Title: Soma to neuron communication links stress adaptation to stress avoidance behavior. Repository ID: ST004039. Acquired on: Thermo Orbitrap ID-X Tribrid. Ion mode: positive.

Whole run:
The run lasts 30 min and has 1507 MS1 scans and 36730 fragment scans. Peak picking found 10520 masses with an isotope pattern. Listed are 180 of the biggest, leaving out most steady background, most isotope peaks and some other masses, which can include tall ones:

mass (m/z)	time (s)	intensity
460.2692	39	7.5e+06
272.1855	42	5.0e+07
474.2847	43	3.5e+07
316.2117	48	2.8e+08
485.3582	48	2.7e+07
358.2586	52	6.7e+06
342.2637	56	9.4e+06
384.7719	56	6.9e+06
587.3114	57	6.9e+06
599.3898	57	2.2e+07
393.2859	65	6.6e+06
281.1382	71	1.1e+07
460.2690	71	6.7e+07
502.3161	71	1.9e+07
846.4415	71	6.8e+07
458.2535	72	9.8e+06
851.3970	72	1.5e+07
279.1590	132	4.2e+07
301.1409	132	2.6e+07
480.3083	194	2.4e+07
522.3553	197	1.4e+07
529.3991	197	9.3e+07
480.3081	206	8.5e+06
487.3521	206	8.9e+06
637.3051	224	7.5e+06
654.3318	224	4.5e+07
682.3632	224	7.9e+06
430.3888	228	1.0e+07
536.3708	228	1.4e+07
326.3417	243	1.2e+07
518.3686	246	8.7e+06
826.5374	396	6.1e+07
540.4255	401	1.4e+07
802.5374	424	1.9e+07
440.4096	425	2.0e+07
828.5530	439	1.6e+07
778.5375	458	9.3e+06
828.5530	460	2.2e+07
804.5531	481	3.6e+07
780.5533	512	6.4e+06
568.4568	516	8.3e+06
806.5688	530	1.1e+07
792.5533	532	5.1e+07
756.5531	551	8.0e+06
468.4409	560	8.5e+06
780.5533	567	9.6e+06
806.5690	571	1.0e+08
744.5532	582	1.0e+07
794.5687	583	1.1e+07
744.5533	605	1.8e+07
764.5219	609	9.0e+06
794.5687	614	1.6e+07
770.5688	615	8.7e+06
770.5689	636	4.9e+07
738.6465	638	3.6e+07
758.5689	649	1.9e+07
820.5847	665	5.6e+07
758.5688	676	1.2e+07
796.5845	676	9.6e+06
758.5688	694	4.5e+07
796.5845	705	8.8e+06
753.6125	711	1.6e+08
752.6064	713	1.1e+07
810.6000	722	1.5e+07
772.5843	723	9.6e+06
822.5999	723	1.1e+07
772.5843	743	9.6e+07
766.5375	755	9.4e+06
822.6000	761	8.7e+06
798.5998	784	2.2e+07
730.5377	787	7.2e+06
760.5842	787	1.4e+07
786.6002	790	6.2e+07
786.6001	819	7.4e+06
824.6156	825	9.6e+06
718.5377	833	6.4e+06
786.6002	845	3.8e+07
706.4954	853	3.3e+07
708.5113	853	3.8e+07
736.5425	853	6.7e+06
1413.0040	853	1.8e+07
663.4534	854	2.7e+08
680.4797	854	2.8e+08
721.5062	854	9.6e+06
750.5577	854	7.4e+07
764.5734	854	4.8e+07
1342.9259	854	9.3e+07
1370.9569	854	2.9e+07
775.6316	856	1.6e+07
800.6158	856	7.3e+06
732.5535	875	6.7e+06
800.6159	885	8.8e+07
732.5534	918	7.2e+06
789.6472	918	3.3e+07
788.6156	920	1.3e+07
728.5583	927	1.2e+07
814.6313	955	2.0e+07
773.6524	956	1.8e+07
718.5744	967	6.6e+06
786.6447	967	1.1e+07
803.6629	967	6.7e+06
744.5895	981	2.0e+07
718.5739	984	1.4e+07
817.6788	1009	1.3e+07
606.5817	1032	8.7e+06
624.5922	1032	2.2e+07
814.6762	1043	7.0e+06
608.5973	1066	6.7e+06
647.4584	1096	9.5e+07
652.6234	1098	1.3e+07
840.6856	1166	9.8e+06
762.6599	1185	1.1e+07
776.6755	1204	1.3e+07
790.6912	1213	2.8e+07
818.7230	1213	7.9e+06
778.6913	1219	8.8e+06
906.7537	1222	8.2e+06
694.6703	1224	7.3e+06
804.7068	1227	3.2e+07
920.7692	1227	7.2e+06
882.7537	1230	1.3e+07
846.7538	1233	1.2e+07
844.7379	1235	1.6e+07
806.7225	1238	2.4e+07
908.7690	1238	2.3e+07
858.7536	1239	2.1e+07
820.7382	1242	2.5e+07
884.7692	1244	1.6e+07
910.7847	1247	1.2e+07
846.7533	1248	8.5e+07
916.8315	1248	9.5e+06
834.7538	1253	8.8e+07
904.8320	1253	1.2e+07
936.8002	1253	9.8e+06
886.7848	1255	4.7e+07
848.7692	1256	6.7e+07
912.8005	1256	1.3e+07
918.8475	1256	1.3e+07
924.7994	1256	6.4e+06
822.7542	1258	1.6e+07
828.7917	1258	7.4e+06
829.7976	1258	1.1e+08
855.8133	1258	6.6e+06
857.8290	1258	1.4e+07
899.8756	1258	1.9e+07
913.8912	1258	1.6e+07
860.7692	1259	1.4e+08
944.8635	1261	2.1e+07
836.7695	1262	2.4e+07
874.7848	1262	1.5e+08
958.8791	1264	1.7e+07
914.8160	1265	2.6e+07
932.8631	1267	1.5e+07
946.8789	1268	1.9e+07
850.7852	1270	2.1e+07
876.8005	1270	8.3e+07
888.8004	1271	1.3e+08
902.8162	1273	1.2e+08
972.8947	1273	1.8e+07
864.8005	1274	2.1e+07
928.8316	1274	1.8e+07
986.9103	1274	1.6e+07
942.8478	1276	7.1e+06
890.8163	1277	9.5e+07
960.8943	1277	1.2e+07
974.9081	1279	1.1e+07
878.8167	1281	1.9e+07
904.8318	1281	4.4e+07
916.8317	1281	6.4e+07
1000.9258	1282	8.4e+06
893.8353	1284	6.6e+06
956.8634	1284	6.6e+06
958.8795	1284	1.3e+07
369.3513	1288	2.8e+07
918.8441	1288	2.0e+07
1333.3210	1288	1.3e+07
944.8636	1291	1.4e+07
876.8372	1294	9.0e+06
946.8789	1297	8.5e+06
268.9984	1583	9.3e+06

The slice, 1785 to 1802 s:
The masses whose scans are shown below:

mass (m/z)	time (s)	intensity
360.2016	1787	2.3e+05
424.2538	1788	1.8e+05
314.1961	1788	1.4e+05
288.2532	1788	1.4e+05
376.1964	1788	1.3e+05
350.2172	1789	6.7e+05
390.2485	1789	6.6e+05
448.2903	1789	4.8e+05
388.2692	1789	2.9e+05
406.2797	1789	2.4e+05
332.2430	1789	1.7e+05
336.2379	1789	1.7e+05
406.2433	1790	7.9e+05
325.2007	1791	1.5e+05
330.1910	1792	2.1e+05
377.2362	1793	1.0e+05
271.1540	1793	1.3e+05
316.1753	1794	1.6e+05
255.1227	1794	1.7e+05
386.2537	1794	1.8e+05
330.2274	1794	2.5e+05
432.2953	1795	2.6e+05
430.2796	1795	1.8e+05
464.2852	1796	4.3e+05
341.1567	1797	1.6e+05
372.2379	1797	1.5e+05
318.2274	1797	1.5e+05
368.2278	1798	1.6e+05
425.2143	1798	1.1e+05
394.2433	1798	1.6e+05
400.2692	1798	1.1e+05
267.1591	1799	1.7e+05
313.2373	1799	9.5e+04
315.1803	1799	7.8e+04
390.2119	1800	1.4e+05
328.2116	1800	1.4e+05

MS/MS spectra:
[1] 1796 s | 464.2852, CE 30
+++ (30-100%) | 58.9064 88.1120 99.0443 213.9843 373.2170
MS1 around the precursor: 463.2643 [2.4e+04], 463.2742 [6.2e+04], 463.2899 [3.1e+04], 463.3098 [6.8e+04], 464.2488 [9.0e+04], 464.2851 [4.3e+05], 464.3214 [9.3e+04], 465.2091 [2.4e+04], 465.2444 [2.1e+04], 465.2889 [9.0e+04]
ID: Ion formula probably C22H42NO9+. This ion alone may not settle the call.
Peak formulas, by exact mass: m/z 88.1120 C5H14N+ | m/z 99.0443 C5H7O2+

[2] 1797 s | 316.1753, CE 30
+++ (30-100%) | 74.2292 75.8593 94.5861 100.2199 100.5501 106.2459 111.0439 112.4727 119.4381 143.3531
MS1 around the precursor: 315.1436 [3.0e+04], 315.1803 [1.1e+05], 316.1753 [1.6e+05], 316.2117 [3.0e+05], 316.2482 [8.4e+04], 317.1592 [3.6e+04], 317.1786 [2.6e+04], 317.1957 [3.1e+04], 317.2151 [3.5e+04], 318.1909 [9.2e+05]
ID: Ion formula C15H26NO6+; adduct and structure open. This scan alone may not settle the call. Much of the strong signal is not assigned to this ion. The spectrum may be mixed.

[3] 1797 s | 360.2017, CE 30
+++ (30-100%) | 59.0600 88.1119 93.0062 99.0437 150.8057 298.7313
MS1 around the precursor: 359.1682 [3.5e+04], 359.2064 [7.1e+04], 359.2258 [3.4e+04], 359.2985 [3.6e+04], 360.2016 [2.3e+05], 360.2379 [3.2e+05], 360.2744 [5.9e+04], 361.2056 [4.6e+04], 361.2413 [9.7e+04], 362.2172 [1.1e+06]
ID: Ion formula probably C17H30NO7+. This scan alone may not settle the call. The spectrum may be mixed.
Peak formulas, by exact mass: m/z 88.1119 C5H14N+ | m/z 99.0437 C5H7O2+

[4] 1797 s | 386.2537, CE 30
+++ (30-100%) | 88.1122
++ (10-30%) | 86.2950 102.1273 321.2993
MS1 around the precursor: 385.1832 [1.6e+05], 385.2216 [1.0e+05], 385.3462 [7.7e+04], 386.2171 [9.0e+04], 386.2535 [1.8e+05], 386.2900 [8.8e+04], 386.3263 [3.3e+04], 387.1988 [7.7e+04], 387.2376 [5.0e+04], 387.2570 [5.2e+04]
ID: Ion formula probably C20H36NO6+. This scan alone may not settle the call. The spectrum may be mixed.
Peak formulas, by exact mass: m/z 88.1122 C5H14N+ | m/z 102.1273 C6H16N+

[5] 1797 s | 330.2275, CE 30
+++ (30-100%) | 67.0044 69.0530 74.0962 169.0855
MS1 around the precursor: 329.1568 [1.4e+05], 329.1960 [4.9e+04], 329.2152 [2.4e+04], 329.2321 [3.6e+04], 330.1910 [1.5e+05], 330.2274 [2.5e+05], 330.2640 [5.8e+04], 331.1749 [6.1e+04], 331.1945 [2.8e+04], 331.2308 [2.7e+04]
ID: Ion formula probably C17H32NO5+. This scan alone may not settle the call. The spectrum may be mixed.
Peak formulas, by exact mass: m/z 67.0044 C3HNO+• | m/z 74.0962 C4H12N+ | m/z 169.0855 C9H13O3+
Chance of each structure for C17H28O5 [M+NH4]+: 21% Arteether, CCOC1OC2OC3(C)CCC4C(C)CCC(C1C)C24OO3 | 79% none of these

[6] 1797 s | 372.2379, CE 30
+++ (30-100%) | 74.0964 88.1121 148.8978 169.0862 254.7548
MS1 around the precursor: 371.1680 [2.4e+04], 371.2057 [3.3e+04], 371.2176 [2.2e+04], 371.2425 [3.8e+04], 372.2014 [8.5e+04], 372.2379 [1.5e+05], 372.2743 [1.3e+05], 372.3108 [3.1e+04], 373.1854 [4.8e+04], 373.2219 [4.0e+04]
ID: Ion formula probably C19H34NO6+. This ion alone may not settle the call. The spectrum may be mixed.
Peak formulas, by exact mass: m/z 74.0964 C4H12N+ | m/z 88.1121 C5H14N+ | m/z 169.0862 C9H13O3+

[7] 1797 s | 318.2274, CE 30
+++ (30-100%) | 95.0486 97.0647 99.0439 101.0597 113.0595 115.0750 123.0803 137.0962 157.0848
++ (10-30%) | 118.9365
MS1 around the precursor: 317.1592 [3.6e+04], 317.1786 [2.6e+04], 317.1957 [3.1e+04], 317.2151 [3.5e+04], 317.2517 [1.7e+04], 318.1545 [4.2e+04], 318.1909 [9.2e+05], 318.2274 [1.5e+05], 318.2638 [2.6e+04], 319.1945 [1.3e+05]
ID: Ion formula probably C16H32NO5+. The spectrum may be mixed.
Peak formulas, by exact mass: m/z 95.0486 C6H7O+ | m/z 97.0647 C6H9O+ | m/z 99.0439 C5H7O2+ | m/z 101.0597 C5H9O2+ | m/z 113.0595 C6H9O2+ | m/z 115.0750 C6H11O2+ | m/z 123.0803 C8H11O+ | m/z 137.0962 C9H13O+ | m/z 157.0848 C8H13O3+

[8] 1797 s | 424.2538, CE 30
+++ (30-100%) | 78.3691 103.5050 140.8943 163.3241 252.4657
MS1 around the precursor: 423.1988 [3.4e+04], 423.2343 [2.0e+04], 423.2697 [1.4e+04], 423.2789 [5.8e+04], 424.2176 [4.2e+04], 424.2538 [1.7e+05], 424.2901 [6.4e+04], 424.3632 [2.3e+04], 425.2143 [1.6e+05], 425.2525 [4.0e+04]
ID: Ion formula probably C19H38NO9+. This ion alone may not settle the call. Much of the strong signal is not assigned to this ion.

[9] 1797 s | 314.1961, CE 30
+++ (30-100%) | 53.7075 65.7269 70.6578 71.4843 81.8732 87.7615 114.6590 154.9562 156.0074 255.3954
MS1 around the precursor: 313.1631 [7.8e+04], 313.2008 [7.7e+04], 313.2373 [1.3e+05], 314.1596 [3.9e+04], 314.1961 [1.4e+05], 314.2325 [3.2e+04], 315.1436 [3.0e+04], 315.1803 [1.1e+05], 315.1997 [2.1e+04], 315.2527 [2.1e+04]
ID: Ion formula probably C16H28NO5+. This ion alone may not settle the call. Much of the strong signal is not assigned to this ion.

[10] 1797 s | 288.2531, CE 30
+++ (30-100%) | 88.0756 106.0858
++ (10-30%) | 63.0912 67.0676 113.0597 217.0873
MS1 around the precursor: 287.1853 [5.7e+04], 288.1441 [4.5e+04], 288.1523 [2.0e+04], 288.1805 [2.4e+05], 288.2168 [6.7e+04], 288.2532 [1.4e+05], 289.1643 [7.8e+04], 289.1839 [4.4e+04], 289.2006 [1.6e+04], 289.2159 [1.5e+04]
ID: [M+H]+ of C16H33NO3; a weak lead is Lauryl diethanolamide, CCCCCCCCCCCC(=O)N(CCO)CCO or something close to it. The spectrum may be mixed.
Peak formulas, by exact mass: m/z 88.0756 C4H10NO+ | m/z 106.0858 C4H12NO2+ | m/z 113.0597 C6H9O2+

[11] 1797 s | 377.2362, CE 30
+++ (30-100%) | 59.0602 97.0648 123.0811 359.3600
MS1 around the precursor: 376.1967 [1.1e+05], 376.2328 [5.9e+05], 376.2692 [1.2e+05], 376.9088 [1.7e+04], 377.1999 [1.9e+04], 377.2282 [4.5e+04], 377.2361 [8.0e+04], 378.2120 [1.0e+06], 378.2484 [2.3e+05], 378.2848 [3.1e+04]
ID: Ion formula probably C18H34NO7+. The selected precursor is its M+1 isotope peak. The spectrum may be mixed.

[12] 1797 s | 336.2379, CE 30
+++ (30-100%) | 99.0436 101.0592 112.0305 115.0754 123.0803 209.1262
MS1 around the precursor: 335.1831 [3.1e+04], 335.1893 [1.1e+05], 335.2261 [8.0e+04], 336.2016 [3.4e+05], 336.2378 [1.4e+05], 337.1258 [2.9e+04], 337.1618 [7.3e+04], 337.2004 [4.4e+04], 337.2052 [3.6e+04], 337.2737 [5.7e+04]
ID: Ion formula C16H34NO6+; adduct and structure open. This scan alone may not settle the call. The spectrum may be mixed.
Peak formulas, by exact mass: m/z 99.0436 C5H7O2+ | m/z 101.0592 C5H9O2+ | m/z 115.0754 C6H11O2+ | m/z 123.0803 C8H11O+

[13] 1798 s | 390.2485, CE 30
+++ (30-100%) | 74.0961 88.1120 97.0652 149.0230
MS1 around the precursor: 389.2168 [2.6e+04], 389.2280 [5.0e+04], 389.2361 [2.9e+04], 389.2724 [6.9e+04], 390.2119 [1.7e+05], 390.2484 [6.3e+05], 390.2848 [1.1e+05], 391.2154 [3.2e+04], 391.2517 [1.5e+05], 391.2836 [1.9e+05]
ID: Ion formula probably C19H36NO7+. This scan alone may not settle the call.
Peak formulas, by exact mass: m/z 74.0961 C4H12N+ | m/z 88.1120 C5H14N+ | m/z 97.0652 C6H9O+ | m/z 149.0230 C8H5O3+

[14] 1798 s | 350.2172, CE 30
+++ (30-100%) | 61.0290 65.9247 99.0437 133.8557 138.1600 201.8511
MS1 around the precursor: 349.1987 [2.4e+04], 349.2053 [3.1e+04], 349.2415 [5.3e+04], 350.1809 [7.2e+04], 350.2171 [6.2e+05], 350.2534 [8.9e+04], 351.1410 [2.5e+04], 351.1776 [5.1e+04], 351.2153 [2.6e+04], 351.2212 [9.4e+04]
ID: Ion formula C16H32NO7+; adduct and structure open. This scan alone may not settle the call. Much of the strong signal is not assigned to this ion.

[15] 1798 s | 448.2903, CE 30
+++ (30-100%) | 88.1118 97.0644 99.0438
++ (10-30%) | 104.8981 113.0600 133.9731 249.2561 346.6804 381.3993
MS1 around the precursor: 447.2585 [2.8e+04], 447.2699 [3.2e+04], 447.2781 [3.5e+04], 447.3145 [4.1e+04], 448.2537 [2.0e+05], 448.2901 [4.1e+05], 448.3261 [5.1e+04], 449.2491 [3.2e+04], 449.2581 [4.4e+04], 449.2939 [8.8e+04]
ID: Ion formula probably C22H42NO8+.
Peak formulas, by exact mass: m/z 88.1118 C5H14N+ | m/z 97.0644 C6H9O+ | m/z 99.0438 C5H7O2+ | m/z 113.0600 C6H9O2+

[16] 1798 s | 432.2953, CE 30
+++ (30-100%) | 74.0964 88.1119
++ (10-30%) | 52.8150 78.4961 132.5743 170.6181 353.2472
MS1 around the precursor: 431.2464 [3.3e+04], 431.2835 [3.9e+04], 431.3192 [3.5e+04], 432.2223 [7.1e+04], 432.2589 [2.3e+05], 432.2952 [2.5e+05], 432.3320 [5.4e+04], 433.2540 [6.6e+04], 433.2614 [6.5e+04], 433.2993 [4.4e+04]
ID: Ion formula probably C22H42NO7+. This scan alone may not settle the call. The spectrum may be mixed.
Peak formulas, by exact mass: m/z 74.0964 C4H12N+ | m/z 88.1119 C5H14N+

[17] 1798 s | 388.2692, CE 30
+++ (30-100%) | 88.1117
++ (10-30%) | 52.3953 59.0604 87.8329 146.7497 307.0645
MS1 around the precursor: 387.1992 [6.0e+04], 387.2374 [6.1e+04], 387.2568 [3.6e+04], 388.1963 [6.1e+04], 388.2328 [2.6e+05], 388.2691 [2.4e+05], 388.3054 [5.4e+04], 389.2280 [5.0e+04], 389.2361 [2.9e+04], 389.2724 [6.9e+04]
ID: Ion formula C20H38NO6+; adduct and structure open. This scan alone may not settle the call. The spectrum may be mixed.
Peak formulas, by exact mass: m/z 88.1117 C5H14N+

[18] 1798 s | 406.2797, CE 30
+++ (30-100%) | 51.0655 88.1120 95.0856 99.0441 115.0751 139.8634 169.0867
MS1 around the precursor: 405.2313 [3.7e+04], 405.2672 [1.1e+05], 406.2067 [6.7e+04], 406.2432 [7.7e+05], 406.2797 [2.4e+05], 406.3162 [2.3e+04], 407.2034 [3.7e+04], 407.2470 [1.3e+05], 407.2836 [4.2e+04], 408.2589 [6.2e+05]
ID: Ion formula probably C20H40NO7+. This scan alone may not settle the call. The spectrum may be mixed.
Peak formulas, by exact mass: m/z 88.1120 C5H14N+ | m/z 95.0856 C7H11+ | m/z 99.0441 C5H7O2+ | m/z 115.0751 C6H11O2+

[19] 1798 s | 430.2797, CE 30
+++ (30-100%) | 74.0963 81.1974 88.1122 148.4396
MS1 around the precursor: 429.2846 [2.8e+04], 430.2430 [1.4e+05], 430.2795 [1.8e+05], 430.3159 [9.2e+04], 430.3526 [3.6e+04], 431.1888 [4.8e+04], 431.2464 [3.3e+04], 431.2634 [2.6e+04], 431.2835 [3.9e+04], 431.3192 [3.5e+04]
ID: Ion formula probably C22H40NO7+. This ion alone may not settle the call. The spectrum may be mixed.
Peak formulas, by exact mass: m/z 74.0963 C4H12N+ | m/z 88.1122 C5H14N+

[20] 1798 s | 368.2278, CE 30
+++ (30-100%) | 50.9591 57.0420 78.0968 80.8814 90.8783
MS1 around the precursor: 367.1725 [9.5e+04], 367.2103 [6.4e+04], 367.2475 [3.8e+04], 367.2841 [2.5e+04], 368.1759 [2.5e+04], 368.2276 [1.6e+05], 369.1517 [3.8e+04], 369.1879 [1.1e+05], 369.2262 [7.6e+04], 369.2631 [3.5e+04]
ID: Ion formula probably C16H34NO8+. This ion alone may not settle the call. Much of the strong signal is not assigned to this ion.

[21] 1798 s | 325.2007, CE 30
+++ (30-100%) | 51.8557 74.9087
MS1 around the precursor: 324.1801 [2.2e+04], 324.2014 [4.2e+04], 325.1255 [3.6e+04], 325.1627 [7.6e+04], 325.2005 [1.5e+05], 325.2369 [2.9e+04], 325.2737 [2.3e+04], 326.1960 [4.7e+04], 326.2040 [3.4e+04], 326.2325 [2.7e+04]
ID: Ion formula C18H29O5+; adduct and structure open. This scan alone may not settle the call. Much of the strong signal is not assigned to this ion. The spectrum may be mixed.

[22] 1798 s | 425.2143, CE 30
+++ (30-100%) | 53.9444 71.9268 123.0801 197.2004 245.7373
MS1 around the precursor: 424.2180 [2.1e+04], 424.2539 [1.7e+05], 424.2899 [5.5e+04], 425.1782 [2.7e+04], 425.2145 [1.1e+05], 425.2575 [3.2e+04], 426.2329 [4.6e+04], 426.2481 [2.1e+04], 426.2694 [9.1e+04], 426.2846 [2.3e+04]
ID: Ion formula probably C20H34NaO8+. This ion alone may not settle the call. Much of the strong signal is not assigned to this ion.

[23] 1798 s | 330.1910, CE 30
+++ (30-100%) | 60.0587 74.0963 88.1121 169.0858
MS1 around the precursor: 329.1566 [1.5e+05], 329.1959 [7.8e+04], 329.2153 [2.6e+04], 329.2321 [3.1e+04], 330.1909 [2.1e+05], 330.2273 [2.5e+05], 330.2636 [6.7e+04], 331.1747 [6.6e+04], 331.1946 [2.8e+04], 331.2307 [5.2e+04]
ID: Ion formula probably C16H28NO6+. The spectrum may be mixed.
Peak formulas, by exact mass: m/z 74.0963 C4H12N+ | m/z 88.1121 C5H14N+ | m/z 169.0858 C9H13O3+

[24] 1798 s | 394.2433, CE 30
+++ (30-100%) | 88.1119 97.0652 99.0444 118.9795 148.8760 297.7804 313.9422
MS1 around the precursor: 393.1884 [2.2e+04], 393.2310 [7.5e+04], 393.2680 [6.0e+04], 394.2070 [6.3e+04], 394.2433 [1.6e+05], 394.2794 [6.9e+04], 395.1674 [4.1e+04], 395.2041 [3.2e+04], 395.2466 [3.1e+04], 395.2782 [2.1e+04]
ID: Ion formula probably C18H36NO8+. This ion alone may not settle the call. Much of the strong signal is not assigned to this ion.

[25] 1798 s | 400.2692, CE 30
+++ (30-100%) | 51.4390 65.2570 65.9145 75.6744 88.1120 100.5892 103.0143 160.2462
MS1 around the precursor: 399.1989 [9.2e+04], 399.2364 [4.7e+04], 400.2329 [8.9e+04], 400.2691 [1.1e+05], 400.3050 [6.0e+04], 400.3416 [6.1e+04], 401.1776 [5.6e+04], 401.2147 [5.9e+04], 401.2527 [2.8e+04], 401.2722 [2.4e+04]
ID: Ion formula probably C21H38NO6+. This scan alone may not settle the call. Much of the strong signal is not assigned to this ion. The spectrum may be mixed.

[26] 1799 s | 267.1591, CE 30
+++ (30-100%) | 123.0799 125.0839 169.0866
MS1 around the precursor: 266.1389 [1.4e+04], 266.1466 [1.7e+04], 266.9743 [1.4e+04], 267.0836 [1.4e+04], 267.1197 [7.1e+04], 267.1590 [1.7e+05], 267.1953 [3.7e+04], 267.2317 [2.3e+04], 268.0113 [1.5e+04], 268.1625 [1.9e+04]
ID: Ion formula C15H23O4+; adduct and structure open. This scan alone may not settle the call.

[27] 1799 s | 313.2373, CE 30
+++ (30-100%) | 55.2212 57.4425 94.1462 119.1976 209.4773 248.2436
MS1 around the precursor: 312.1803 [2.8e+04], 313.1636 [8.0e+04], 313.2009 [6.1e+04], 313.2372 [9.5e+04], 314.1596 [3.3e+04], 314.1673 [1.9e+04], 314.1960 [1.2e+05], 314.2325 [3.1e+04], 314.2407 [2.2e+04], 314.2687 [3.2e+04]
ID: Ion formula probably C18H33O4+. This scan alone may not settle the call. Much of the strong signal is not assigned to this ion. The spectrum may be mixed.

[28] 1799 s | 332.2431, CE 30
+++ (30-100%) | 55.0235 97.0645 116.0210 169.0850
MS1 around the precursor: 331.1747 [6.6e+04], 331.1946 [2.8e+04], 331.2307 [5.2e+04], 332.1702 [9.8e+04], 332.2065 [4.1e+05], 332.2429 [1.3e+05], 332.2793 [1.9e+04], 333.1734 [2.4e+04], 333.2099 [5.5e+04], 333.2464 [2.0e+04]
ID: Ion formula probably C17H34NO5+. This scan alone may not settle the call. The spectrum may be mixed.
Peak formulas, by exact mass: m/z 97.0645 C6H9O+ | m/z 169.0850 C9H13O3+

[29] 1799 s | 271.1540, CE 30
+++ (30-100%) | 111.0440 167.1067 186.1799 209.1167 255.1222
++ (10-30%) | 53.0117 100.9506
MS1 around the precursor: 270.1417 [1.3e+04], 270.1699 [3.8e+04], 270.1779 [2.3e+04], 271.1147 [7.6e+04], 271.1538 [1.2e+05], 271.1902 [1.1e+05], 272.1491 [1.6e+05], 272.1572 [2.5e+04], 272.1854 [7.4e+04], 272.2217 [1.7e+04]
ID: Ion formula probably C14H23O5+. This scan alone may not settle the call. The spectrum may be mixed.
Peak formulas, by exact mass: m/z 111.0440 C6H7O2+ | m/z 167.1067 C10H15O2+ | m/z 209.1167 C12H17O3+ (loss of C2H6O2) | m/z 255.1222 C13H19O5+ (loss of CH4)

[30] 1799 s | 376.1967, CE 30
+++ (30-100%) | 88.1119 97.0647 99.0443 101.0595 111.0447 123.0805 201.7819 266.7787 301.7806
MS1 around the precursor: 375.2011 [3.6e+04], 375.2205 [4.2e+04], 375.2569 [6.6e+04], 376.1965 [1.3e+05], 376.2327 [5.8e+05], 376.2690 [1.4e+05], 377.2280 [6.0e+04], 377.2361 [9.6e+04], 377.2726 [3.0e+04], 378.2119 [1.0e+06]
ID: Ion formula probably C17H30NO8+. This scan alone may not settle the call. The spectrum may be mixed.
Peak formulas, by exact mass: m/z 97.0647 C6H9O+ | m/z 99.0443 C5H7O2+ | m/z 101.0595 C5H9O2+ | m/z 111.0447 C6H7O2+ | m/z 123.0805 C8H11O+

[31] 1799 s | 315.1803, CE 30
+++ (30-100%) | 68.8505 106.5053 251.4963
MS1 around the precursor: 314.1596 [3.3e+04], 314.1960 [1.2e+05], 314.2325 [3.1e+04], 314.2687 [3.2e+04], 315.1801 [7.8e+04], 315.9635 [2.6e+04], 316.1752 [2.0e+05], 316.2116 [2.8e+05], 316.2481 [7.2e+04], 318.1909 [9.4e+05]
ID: Ion formula probably C16H27O6+. This ion alone may not settle the call. Much of the strong signal is not assigned to this ion. The spectrum may be mixed.

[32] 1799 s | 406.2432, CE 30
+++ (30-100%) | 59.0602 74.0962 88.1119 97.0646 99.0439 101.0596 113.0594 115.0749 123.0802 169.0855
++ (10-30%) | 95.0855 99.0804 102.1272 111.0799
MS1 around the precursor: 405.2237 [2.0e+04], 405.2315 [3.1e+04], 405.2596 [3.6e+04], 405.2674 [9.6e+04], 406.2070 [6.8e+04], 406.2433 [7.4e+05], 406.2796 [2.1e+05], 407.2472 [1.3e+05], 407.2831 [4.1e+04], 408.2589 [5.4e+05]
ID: Ion formula probably C19H36NO8+.
Peak formulas, by exact mass: m/z 95.0855 C7H11+ | m/z 97.0646 C6H9O+ | m/z 99.0439 C5H7O2+ | m/z 99.0804 C6H11O+ | m/z 101.0596 C5H9O2+ | m/z 111.0799 C7H11O+ | m/z 113.0594 C6H9O2+ | m/z 115.0749 C6H11O2+ | m/z 123.0802 C8H11O+ | m/z 169.0855 C9H13O3+

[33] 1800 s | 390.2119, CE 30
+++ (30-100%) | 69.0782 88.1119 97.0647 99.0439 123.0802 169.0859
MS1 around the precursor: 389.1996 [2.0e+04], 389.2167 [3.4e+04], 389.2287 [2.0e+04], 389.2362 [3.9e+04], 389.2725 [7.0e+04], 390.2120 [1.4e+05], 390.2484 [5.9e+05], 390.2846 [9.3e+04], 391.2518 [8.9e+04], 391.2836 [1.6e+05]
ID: Ion formula probably C18H32NO8+. The spectrum may be mixed.
Peak formulas, by exact mass: m/z 97.0647 C6H9O+ | m/z 99.0439 C5H7O2+ | m/z 123.0802 C8H11O+ | m/z 169.0859 C9H13O3+

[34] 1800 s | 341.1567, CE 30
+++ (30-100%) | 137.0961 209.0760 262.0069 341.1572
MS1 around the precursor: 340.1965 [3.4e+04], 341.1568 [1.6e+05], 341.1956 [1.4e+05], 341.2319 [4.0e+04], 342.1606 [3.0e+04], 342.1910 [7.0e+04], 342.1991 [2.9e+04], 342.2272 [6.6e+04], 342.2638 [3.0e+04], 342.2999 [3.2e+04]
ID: Ion formula probably C15H26NaO7+. This ion alone may not settle the call. Much of the strong signal is not assigned to this ion. The spectrum may be mixed.

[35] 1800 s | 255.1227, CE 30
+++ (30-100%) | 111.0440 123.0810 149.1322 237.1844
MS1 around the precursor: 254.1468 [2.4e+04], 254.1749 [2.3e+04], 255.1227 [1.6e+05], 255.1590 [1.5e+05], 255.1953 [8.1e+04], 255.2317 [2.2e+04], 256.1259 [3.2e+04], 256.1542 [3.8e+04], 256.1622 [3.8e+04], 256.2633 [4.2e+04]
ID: Ion formula C13H19O5+; adduct and structure open. This scan alone may not settle the call. The spectrum may be mixed.
Peak formulas, by exact mass: m/z 111.0440 C6H7O2+ | m/z 123.0810 C8H11O+ | m/z 149.1322 C11H17+

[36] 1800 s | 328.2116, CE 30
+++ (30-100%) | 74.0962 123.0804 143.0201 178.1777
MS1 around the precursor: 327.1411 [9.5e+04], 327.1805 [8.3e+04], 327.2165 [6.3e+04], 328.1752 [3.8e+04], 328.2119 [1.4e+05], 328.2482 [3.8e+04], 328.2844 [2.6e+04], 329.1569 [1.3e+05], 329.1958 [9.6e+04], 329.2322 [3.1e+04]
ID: Ion formula probably C17H30NO5+. This ion alone may not settle the call.
Peak formulas, by exact mass: m/z 74.0962 C4H12N+ | m/z 123.0804 C8H11O+ | m/z 143.0201 C5H5NO4+•

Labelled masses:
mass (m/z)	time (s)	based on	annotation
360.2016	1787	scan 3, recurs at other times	tentatively C17H30NO7+ (the spectrum may be mixed) (perhaps background, or a peak's tail)
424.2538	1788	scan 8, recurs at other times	tentatively C19H38NO9+ (the spectrum may be mixed) (perhaps background, or a peak's tail)
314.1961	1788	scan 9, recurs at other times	tentatively C16H28NO5+ (the spectrum may be mixed) (perhaps background, or a peak's tail)
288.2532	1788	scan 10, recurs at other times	tentatively Lauryl diethanolamide or an isomer, C16H33NO3 [M+H]+ (the spectrum may be mixed), usually a lab contaminant (perhaps background, or a peak's tail)
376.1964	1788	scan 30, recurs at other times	tentatively C17H30NO8+ (the spectrum may be mixed) (perhaps background, or a peak's tail)
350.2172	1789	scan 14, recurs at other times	probably C16H32NO7+ (the spectrum may be mixed) (perhaps background, or a peak's tail)
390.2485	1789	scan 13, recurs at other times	tentatively C19H36NO7+ (perhaps background, or a peak's tail)
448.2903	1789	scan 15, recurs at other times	tentatively C22H42NO8+ (perhaps background, or a peak's tail)
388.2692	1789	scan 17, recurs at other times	probably C20H38NO6+ (the spectrum may be mixed) (perhaps background, or a peak's tail)
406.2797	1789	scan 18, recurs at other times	tentatively C20H40NO7+ (the spectrum may be mixed) (perhaps background, or a peak's tail)
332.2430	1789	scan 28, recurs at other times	tentatively C17H34NO5+ (the spectrum may be mixed) (perhaps background, or a peak's tail)
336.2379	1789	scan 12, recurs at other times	probably C16H34NO6+ (the spectrum may be mixed) (perhaps background, or a peak's tail)
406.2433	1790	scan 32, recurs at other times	tentatively C19H36NO8+ (perhaps background, or a peak's tail)
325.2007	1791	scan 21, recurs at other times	probably C18H29O5+ (the spectrum may be mixed) (perhaps background, or a peak's tail)
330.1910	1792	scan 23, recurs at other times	tentatively C16H28NO6+ (the spectrum may be mixed) (perhaps background, or a peak's tail)
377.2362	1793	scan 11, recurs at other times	perhaps an isotope peak of C18H34NO7+ (perhaps background, or a peak's tail)
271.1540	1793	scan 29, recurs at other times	tentatively C14H23O5+ (the spectrum may be mixed) (perhaps background, or a peak's tail)
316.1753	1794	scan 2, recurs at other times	probably C15H26NO6+ (the spectrum may be mixed) (perhaps background, or a peak's tail)
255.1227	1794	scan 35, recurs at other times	probably C13H19O5+ (the spectrum may be mixed) (perhaps background, or a peak's tail)
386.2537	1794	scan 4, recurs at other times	tentatively C20H36NO6+ (the spectrum may be mixed) (perhaps background, or a peak's tail)
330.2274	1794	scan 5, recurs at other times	tentatively C17H32NO5+ (the spectrum may be mixed) (perhaps background, or a peak's tail)
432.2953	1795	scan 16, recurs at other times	tentatively C22H42NO7+ (the spectrum may be mixed) (perhaps background, or a peak's tail)
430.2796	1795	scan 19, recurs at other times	tentatively C22H40NO7+ (the spectrum may be mixed) (perhaps background, or a peak's tail)
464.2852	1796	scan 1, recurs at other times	tentatively C22H42NO9+ (perhaps background, or a peak's tail)
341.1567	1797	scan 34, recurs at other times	tentatively C15H26NaO7+ (the spectrum may be mixed) (perhaps background, or a peak's tail)
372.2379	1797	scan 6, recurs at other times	tentatively C19H34NO6+ (the spectrum may be mixed) (perhaps background, or a peak's tail)
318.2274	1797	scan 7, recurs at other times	tentatively C16H32NO5+ (the spectrum may be mixed) (perhaps background, or a peak's tail)
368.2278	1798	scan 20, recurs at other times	tentatively C16H34NO8+ (the spectrum may be mixed) (perhaps background, or a peak's tail)
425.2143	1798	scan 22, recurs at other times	tentatively C20H34NaO8+ (the spectrum may be mixed) (perhaps background, or a peak's tail)
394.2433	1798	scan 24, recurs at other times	tentatively C18H36NO8+ (the spectrum may be mixed) (perhaps background, or a peak's tail)
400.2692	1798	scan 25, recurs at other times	tentatively C21H38NO6+ (the spectrum may be mixed) (perhaps background, or a peak's tail)
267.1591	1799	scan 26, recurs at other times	probably C15H23O4+ (perhaps background, or a peak's tail)
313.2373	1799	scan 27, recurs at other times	tentatively C18H33O4+ (the spectrum may be mixed) (perhaps background, or a peak's tail)
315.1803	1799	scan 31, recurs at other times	tentatively C16H27O6+ (the spectrum may be mixed) (perhaps background, or a peak's tail)
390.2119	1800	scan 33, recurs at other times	tentatively C18H32NO8+ (the spectrum may be mixed) (perhaps background, or a peak's tail)
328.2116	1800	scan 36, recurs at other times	tentatively C17H30NO5+ (perhaps background, or a peak's tail)